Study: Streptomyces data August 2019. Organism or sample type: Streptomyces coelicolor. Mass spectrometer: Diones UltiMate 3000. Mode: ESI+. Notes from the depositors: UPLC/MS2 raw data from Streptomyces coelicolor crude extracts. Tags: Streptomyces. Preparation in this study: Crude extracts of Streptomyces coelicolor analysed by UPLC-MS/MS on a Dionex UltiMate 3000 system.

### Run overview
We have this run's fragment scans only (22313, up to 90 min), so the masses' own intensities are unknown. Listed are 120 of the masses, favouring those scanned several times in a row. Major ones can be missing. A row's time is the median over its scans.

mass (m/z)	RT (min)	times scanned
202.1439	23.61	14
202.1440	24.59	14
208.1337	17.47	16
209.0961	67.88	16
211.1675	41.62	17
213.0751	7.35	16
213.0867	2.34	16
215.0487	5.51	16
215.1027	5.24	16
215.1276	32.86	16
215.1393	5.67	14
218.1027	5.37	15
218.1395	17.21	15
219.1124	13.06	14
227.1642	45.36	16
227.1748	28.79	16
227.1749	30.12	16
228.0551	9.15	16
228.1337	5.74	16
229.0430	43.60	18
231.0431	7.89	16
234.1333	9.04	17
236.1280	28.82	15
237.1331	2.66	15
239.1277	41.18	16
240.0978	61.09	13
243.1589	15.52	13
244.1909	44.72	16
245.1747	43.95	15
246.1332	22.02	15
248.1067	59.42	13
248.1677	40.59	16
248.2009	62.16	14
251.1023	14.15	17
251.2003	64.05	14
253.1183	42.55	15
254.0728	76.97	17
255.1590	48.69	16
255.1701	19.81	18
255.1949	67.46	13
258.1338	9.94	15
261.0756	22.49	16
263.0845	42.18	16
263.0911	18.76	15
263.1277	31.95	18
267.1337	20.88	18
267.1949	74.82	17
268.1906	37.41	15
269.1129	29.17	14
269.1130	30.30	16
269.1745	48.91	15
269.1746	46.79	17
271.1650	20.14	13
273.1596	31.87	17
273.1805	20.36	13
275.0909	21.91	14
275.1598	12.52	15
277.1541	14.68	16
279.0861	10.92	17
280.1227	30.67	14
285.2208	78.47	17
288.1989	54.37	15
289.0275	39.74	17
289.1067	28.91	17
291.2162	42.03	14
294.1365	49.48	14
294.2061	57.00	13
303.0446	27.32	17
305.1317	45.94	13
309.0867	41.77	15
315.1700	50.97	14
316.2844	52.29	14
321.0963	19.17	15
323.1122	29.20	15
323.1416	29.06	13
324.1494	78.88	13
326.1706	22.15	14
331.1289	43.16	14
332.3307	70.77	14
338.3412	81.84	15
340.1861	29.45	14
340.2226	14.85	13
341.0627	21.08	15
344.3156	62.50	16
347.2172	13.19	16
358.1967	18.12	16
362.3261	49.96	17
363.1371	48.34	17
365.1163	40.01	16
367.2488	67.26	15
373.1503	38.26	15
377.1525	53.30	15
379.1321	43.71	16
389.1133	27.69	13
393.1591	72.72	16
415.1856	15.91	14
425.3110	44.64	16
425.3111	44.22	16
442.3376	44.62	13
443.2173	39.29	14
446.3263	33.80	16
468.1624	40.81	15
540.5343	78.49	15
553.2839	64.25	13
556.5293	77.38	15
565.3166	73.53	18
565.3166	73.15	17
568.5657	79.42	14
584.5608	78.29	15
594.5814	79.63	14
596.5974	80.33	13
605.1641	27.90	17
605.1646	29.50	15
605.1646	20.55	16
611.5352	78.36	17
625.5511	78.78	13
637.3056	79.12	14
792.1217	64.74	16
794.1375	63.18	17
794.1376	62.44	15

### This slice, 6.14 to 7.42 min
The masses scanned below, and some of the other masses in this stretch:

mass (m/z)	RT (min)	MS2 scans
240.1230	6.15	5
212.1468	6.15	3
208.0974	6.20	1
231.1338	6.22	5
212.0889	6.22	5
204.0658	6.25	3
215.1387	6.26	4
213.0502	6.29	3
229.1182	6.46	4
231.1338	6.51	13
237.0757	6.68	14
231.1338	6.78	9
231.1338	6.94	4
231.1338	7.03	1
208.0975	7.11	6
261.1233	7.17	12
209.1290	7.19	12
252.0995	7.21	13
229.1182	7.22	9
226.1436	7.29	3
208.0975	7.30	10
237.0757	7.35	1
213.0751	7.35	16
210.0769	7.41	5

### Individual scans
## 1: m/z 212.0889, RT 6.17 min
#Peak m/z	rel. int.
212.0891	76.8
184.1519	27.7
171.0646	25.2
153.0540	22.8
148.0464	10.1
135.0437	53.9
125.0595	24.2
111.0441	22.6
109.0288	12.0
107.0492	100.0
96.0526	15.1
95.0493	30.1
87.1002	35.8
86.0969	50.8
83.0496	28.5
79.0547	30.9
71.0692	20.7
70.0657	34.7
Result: Precursor loses C2H8NO4P to 71.0692. Small ions: 86.0969 C5H12N+, 83.0496 C5H7O+, 70.0657 C4H8N+.

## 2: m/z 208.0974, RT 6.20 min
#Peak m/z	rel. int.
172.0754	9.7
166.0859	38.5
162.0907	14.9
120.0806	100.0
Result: [M+H]+ of C11H13NO3; probably N-acetylphenylalanine, CC(=O)NC(Cc1ccccc1)C(=O)O or a near isomer. Likely class: Carboxylic acids and derivatives.
Peaks: 120.0806 C8H10N+ loss of C3H4O3 | 162.0907 C10H12NO+ loss of CH2O2 | 166.0859 C9H12NO2+ loss of C2H2O | 172.0754 C11H10NO+ loss of 2 H2O
Possible structures for C11H13NO3 [M+H]+ (probability): 0.45 N-acetylphenylalanine, CC(=O)NC(Cc1ccccc1)C(=O)O | 0.55 not listed

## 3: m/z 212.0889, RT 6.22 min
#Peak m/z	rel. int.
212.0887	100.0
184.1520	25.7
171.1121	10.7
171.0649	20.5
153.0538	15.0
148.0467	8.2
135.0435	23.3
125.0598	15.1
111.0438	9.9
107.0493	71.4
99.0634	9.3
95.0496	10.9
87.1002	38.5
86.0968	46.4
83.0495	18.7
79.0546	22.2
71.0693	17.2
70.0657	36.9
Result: Small ions: 86.0968 C5H12N+, 83.0495 C5H7O+, 70.0657 C4H8N+.

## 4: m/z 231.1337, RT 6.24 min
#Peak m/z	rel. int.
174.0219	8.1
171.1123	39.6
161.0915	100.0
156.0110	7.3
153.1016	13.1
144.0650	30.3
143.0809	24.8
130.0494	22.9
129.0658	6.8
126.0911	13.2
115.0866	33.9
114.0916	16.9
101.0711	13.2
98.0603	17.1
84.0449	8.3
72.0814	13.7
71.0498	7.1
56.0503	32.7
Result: C10H19N2O4+; most likely C10H18N2O4 as [M+H]+. No structure assigned. Likely class: Carboxylic acids and derivatives.
Peaks: 56.0503 C3H6N+ | 71.0498 C4H7O+ | 72.0814 C4H10N+ | 84.0449 C4H6NO+ | 98.0603 C5H8NO+ | 101.0711 C4H9N2O+ | 114.0916 C6H12NO+ | 115.0866 C5H11N2O+ | 126.0911 C7H12NO+ | 129.0658 C5H9N2O2+ | 130.0494 C5H8NO3+ | 143.0809 C6H11N2O2+ loss of C4H8O2 | 144.0650 C6H10NO3+ loss of C4H9NO | 153.1016 C8H13N2O+ loss of C2H6O3 | 161.0915 C6H13N2O3+ loss of C4H6O | 171.1123 C8H15N2O2+ loss of C2H4O2

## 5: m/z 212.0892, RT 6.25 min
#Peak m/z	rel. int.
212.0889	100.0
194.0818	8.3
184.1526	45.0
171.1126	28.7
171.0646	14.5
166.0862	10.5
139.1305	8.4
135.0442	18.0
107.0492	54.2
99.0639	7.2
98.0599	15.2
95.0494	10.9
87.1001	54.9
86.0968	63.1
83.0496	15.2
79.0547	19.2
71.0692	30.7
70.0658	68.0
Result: Small ions: 86.0968 C5H12N+, 83.0496 C5H7O+, 70.0658 C4H8N+.

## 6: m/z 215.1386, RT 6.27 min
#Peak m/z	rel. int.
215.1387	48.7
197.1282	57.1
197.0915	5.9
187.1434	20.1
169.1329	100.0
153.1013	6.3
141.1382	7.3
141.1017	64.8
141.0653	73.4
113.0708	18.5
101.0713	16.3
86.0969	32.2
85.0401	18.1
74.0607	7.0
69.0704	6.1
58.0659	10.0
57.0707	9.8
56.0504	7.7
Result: C10H19N2O3+; most likely C10H18N2O3 as [M+H]+. No structure assigned.
Peaks: 56.0504 C3H6N+ | 57.0707 C4H9+ | 58.0659 C3H8N+ | 69.0704 C5H9+ | 74.0607 C3H8NO+ | 85.0401 C3H5N2O+ | 86.0969 C5H12N+ | 101.0713 C4H9N2O+ | 113.0708 C5H9N2O+ | 141.0653 C6H9N2O2+ loss of C4H10O | 141.1017 C7H13N2O+ loss of C3H6O2 | 141.1382 C8H17N2+ loss of C2H2O3 | 153.1013 C8H13N2O+ loss of C2H6O2 | 169.1329 C9H17N2O+ loss of CH2O2 | 187.1434 C9H19N2O2+ loss of CO | 197.1282 C10H17N2O2+ loss of H2O | 215.1387 C10H19N2O3+ precursor
Possible structures for C10H18N2O3 [M+H]+ (probability): 0.16 CC(C)CC1NC(=O)C(C(C)O)NC1=O | 0.08 3-butan-2-yl-6-(1-hydroxyethyl)piperazine-2,5-dione, CCC(C)C1NC(=O)C(C(C)O)NC1=O (in silico) | 0.76 not listed

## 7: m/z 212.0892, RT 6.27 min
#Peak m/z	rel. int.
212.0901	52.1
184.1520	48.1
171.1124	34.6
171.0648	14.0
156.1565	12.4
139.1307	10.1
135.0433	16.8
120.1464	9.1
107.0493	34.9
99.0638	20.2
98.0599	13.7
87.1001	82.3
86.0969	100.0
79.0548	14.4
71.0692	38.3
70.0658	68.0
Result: Precursor loses C2H8NO4P to 71.0692. Small ions: 86.0969 C5H12N+, 70.0658 C4H8N+.

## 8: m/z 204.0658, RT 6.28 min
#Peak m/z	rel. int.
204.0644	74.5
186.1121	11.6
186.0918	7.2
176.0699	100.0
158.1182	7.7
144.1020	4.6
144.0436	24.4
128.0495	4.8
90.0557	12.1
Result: C11H10NO3+; most likely C11H9NO3 as [M+H]+. No structure assigned.
Peaks: 128.0495 C9H6N+ loss of C2H4O3 | 144.0436 C9H6NO+ loss of C2H4O2 | 176.0699 C10H10NO2+ loss of CO | 204.0644 C11H10NO3+ precursor

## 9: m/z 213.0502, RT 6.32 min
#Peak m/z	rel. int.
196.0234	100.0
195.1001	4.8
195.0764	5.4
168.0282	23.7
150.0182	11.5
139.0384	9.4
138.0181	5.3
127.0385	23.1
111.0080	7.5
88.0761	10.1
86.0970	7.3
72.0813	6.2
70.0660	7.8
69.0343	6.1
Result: C8H9N2O5+; most likely C8H8N2O5 as [M+H]+. No structure assigned.
Peaks: 69.0343 C4H5O+ | 111.0080 C5H3O3+ | 127.0385 C6H7O3+ loss of C2H2N2O2 | 138.0181 C6H4NO3+ loss of C2H5NO2 | 139.0384 C7H7O3+ loss of CH2N2O2 | 150.0182 C7H4NO3+ loss of CH5NO2 | 168.0282 C7H6NO4+ loss of CH3NO | 196.0234 C8H6NO5+ loss of NH3

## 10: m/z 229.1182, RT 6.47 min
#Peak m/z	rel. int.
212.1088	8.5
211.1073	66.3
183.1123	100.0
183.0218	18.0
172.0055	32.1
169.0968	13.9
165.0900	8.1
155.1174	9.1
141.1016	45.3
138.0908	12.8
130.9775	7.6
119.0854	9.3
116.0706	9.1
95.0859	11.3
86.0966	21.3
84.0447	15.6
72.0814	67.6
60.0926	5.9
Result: C10H17N2O4+; most likely C10H16N2O4 as [M+H]+. No structure assigned. Likely class: Carboxylic acids and derivatives.
Peaks: 72.0814 C4H10N+ | 84.0447 C4H6NO+ | 86.0966 C5H12N+ | 95.0859 C7H11+ | 116.0706 C5H10NO2+ | 119.0854 C9H11+ | 138.0908 C8H12NO+ loss of C2H5NO3 | 141.1016 C7H13N2O+ loss of C3H4O3 | 155.1174 C8H15N2O+ loss of C2H2O3 | 169.0968 C8H13N2O2+ loss of C2H4O2 | 183.1123 C9H15N2O2+ loss of CH2O2 | 211.1073 C10H15N2O3+ loss of H2O
Possible structures for C10H16N2O4 [M+H]+ (probability): 0.48 3-(3,6-dioxo-5-propan-2-ylpiperazin-2-yl)propanoic acid, CC(C)C1NC(=O)C(CCC(=O)O)NC1=O | 0.08 Pyroglutamylvaline, CC(C)C(NC(=O)C1CCC(=O)N1)C(=O)O | 0.44 not listed

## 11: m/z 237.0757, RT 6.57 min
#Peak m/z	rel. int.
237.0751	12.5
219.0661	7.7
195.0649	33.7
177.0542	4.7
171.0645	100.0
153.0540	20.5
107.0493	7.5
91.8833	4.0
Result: C12H13O5+; most likely C12H12O5 as [M+H]+. No structure assigned.
Peaks: 107.0493 C7H7O+ | 153.0540 C8H9O3+ loss of C4H4O2 | 171.0645 C8H11O4+ loss of C4H2O | 177.0542 C10H9O3+ loss of C2H4O2 | 195.0649 C10H11O4+ loss of C2H2O | 237.0751 C12H13O5+ precursor

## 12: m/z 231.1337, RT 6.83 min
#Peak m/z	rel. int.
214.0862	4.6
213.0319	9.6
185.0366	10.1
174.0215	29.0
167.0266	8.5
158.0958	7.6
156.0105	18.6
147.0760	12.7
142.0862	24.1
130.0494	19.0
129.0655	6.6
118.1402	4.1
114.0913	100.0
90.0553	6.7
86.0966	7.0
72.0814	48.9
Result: C10H19N2O4+; most likely C10H18N2O4 as [M+H]+. No structure assigned. Likely class: Carboxylic acids and derivatives.
Peaks: 72.0814 C4H10N+ | 86.0966 C5H12N+ | 90.0553 C3H8NO2+ | 114.0913 C6H12NO+ | 129.0655 C5H9N2O2+ | 130.0494 C5H8NO3+ | 142.0862 C7H12NO2+ loss of C3H7NO2 | 147.0760 C5H11N2O3+ loss of C5H8O

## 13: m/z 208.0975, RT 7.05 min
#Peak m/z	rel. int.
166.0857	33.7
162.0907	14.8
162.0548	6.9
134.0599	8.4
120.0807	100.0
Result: [M+H]+ of C11H13NO3; probably N-acetylphenylalanine, CC(=O)NC(Cc1ccccc1)C(=O)O or a near isomer. Likely class: Carboxylic acids and derivatives.
Peaks: 120.0807 C8H10N+ loss of C3H4O3 | 134.0599 C8H8NO+ loss of C3H6O2 | 162.0548 C9H8NO2+ loss of C2H6O | 162.0907 C10H12NO+ loss of CH2O2 | 166.0857 C9H12NO2+ loss of C2H2O
Possible structures for C11H13NO3 [M+H]+ (probability): 0.45 N-acetylphenylalanine, CC(=O)NC(Cc1ccccc1)C(=O)O | 0.55 not listed

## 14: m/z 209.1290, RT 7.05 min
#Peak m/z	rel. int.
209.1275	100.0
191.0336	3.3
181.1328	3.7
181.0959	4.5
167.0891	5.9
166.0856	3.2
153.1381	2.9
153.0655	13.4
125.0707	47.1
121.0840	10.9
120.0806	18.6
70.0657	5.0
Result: Best ion formula, uncertain: C11H17N2O2+.
Peaks: 70.0657 C4H8N+ | 120.0806 C8H10N+ loss of C3H7NO2 | 125.0707 C6H9N2O+ loss of C5H8O | 153.0655 C7H9N2O2+ loss of C4H8 | 153.1381 C9H17N2+ loss of C2O2 | 166.0856 C9H12NO2+ loss of C2H5N | 181.0959 C9H13N2O2+ loss of C2H4 | 181.1328 C10H17N2O+ loss of CO | 209.1275 C11H17N2O2+ precursor

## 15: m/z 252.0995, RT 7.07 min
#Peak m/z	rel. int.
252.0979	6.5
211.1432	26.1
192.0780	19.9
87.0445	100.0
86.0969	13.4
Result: Precursor loses C2H4O2 to 192.0780. Small ions: 87.0445 C4H7O2+, 86.0969 C5H12N+. Candidate ion formulas, none certain: C11H14N3O4+, score 0.12.

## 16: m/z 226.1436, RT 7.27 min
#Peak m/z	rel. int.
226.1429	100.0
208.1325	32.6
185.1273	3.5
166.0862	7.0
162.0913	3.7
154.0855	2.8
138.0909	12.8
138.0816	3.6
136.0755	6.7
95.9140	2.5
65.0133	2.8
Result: C12H20NO3+; most likely C12H19NO3 as [M+H]+. No structure assigned.
Peaks: 136.0755 C8H10NO+ loss of C4H10O2 | 138.0909 C8H12NO+ loss of C4H8O2 | 154.0855 C8H12NO2+ loss of C4H8O | 162.0913 C10H12NO+ | 166.0862 C9H12NO2+ loss of C3H8O | 208.1325 C12H18NO2+ loss of H2O | 226.1429 C12H20NO3+ precursor

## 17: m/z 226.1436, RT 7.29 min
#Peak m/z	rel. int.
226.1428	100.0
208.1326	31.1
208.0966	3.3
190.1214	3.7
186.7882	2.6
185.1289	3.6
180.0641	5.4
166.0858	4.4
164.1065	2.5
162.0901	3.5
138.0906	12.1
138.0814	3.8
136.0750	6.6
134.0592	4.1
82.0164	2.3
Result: C12H20NO3+; most likely C12H19NO3 as [M+H]+. No structure assigned.
Peaks: 136.0750 C8H10NO+ loss of C4H10O2 | 138.0906 C8H12NO+ loss of C4H8O2 | 162.0901 C10H12NO+ | 164.1065 C10H14NO+ loss of C2H6O2 | 166.0858 C9H12NO2+ loss of C3H8O | 190.1214 C12H16NO+ loss of 2 H2O | 208.1326 C12H18NO2+ loss of H2O | 226.1428 C12H20NO3+ precursor

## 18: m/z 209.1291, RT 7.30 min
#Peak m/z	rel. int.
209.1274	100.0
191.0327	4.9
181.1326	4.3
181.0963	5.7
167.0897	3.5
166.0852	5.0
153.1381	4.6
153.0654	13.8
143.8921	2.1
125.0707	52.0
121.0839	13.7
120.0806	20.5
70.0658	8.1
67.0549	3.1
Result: Ion formula C11H17N2O2+; adduct and structure open. Likely class: Carboxylic acids and derivatives.
Peaks: 67.0549 C5H7+ | 70.0658 C4H8N+ | 120.0806 C8H10N+ loss of C3H7NO2 | 125.0707 C6H9N2O+ loss of C5H8O | 153.0654 C7H9N2O2+ loss of C4H8 | 153.1381 C9H17N2+ loss of C2O2 | 166.0852 C9H12NO2+ loss of C2H5N | 181.0963 C9H13N2O2+ loss of C2H4 | 181.1326 C10H17N2O+ loss of CO | 209.1274 C11H17N2O2+ precursor

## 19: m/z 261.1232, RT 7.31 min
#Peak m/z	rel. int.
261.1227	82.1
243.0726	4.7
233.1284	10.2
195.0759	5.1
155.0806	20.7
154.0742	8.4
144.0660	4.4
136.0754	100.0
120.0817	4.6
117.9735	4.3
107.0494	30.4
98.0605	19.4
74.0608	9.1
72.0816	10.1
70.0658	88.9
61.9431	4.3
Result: cyclo(tyrosyl-prolyl), C14H16N2O3, [M+H]+, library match (level 2). SMILES O=C1C(Cc2ccc(O)cc2)N=C(O)C2CCCN12 A positional isomer or stereoisomer could give the same spectrum. Compound class: Organic acids and derivatives / Carboxylic acids and derivatives.
Peaks: 70.0658 C4H8N+ pyrrolinium (proline/pyrrolidine immonium) | 98.0605 C5H8NO+ | 107.0494 C7H7O+ hydroxybenzyl | 136.0754 C8H10NO+ tyrosine immonium | 155.0806 C7H11N2O2+ | 233.1284 C13H17N2O2+ loss of CO | 261.1227 C14H17N2O3+ precursor

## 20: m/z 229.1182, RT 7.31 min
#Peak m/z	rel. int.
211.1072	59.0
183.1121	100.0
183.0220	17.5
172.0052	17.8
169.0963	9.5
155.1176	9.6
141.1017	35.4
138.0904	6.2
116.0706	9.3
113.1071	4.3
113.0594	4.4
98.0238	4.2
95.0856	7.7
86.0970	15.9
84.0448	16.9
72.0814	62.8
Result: C10H17N2O4+; most likely C10H16N2O4 as [M+H]+. No structure assigned. Likely class: Carboxylic acids and derivatives.
Peaks: 72.0814 C4H10N+ | 84.0448 C4H6NO+ | 86.0970 C5H12N+ | 95.0856 C7H11+ | 98.0238 C4H4NO2+ | 113.0594 C6H9O2+ | 113.1071 C6H13N2+ | 116.0706 C5H10NO2+ | 138.0904 C8H12NO+ loss of C2H5NO3 | 141.1017 C7H13N2O+ loss of C3H4O3 | 155.1176 C8H15N2O+ loss of C2H2O3 | 169.0963 C8H13N2O2+ loss of C2H4O2 | 183.1121 C9H15N2O2+ loss of CH2O2 | 211.1072 C10H15N2O3+ loss of H2O
Possible structures for C10H16N2O4 [M+H]+ (probability): 0.48 3-(3,6-dioxo-5-propan-2-ylpiperazin-2-yl)propanoic acid, CC(C)C1NC(=O)C(CCC(=O)O)NC1=O | 0.08 Pyroglutamylvaline, CC(C)C(NC(=O)C1CCC(=O)N1)C(=O)O | 0.44 not listed

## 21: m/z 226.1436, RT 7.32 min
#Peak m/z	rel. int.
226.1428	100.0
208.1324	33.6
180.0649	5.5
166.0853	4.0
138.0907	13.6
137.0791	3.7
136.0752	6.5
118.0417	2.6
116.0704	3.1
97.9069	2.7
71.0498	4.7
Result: C12H20NO3+; most likely C12H19NO3 as [M+H]+. No structure assigned.
Peaks: 71.0498 C4H7O+ | 116.0704 C5H10NO2+ | 136.0752 C8H10NO+ loss of C4H10O2 | 138.0907 C8H12NO+ loss of C4H8O2 | 166.0853 C9H12NO2+ loss of C3H8O | 208.1324 C12H18NO2+ loss of H2O | 226.1428 C12H20NO3+ precursor

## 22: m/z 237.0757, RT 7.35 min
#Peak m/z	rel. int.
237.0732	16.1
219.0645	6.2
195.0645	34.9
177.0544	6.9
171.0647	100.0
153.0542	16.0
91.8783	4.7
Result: C12H13O5+; most likely C12H12O5 as [M+H]+. No structure assigned.
Peaks: 153.0542 C8H9O3+ loss of C4H4O2 | 171.0647 C8H11O4+ loss of C4H2O | 177.0544 C10H9O3+ loss of C2H4O2 | 195.0645 C10H11O4+ loss of C2H2O | 219.0645 C12H11O4+ loss of H2O | 237.0732 C12H13O5+ precursor

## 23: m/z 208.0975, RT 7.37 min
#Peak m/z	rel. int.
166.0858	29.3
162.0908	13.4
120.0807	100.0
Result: [M+H]+ of N-acetylphenylalanine (C11H13NO3); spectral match. CC(=O)NC(Cc1ccccc1)C(=O)O. (Carboxylic acids and derivatives).
Peaks: 120.0807 C8H10N+ phenylalanine immonium | 162.0908 C10H12NO+ loss of CH2O2 | 166.0858 C9H12NO2+ loss of C2H2O

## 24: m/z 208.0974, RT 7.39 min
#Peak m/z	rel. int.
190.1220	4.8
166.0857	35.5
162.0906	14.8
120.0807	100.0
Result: C11H13NO3, seen as [M+H]+. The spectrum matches N-acetylphenylalanine, c1cccc(CC(NC(C)=O)C(=O)O)c1 (MSI level 2). Class: Organic acids and derivatives / Carboxylic acids and derivatives.
Peaks: 120.0807 C8H10N+ phenylalanine immonium | 162.0906 C10H12NO+ loss of CH2O2 | 166.0857 C9H12NO2+ loss of C2H2O

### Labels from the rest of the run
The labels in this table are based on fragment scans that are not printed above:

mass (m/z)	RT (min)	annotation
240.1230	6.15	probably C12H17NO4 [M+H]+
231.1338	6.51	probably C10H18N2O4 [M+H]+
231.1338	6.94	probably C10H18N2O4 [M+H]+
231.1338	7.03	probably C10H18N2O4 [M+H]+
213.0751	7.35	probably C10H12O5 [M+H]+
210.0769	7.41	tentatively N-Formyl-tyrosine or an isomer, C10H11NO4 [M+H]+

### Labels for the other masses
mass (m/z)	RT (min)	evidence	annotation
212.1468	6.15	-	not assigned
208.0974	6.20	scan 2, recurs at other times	likely N-acetylphenylalanine or an isomer, C11H13NO3 [M+H]+ (perhaps background, or a peak's tail)
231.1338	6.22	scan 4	probably C10H18N2O4 [M+H]+
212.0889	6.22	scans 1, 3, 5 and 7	not assigned
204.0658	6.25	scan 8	probably C11H9NO3 [M+H]+
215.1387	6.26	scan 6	probably C10H18N2O3 [M+H]+
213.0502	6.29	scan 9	probably C8H8N2O5 [M+H]+
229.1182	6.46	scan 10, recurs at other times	probably C10H16N2O4 [M+H]+ (perhaps background, or a peak's tail)
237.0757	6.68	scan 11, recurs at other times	probably C12H12O5 [M+H]+ (perhaps background, or a peak's tail)
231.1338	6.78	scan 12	probably C10H18N2O4 [M+H]+
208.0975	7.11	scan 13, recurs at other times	likely N-acetylphenylalanine or an isomer, C11H13NO3 [M+H]+ (perhaps background, or a peak's tail)
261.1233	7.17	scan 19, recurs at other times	putatively cyclo(tyrosyl-prolyl), C14H16N2O3 [M+H]+ (perhaps background, or a peak's tail)
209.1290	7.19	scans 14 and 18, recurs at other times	tentatively C11H17N2O2+ (perhaps background, or a peak's tail)
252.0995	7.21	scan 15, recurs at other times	not assigned (perhaps background, or a peak's tail)
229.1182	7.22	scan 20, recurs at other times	probably C10H16N2O4 [M+H]+ (perhaps background, or a peak's tail)
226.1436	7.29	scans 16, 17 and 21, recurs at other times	probably C12H19NO3 [M+H]+ (perhaps background, or a peak's tail)
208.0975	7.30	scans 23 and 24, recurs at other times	putatively N-acetylphenylalanine, C11H13NO3 [M+H]+ (perhaps background, or a peak's tail)
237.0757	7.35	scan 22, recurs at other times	probably C12H12O5 [M+H]+ (perhaps background, or a peak's tail)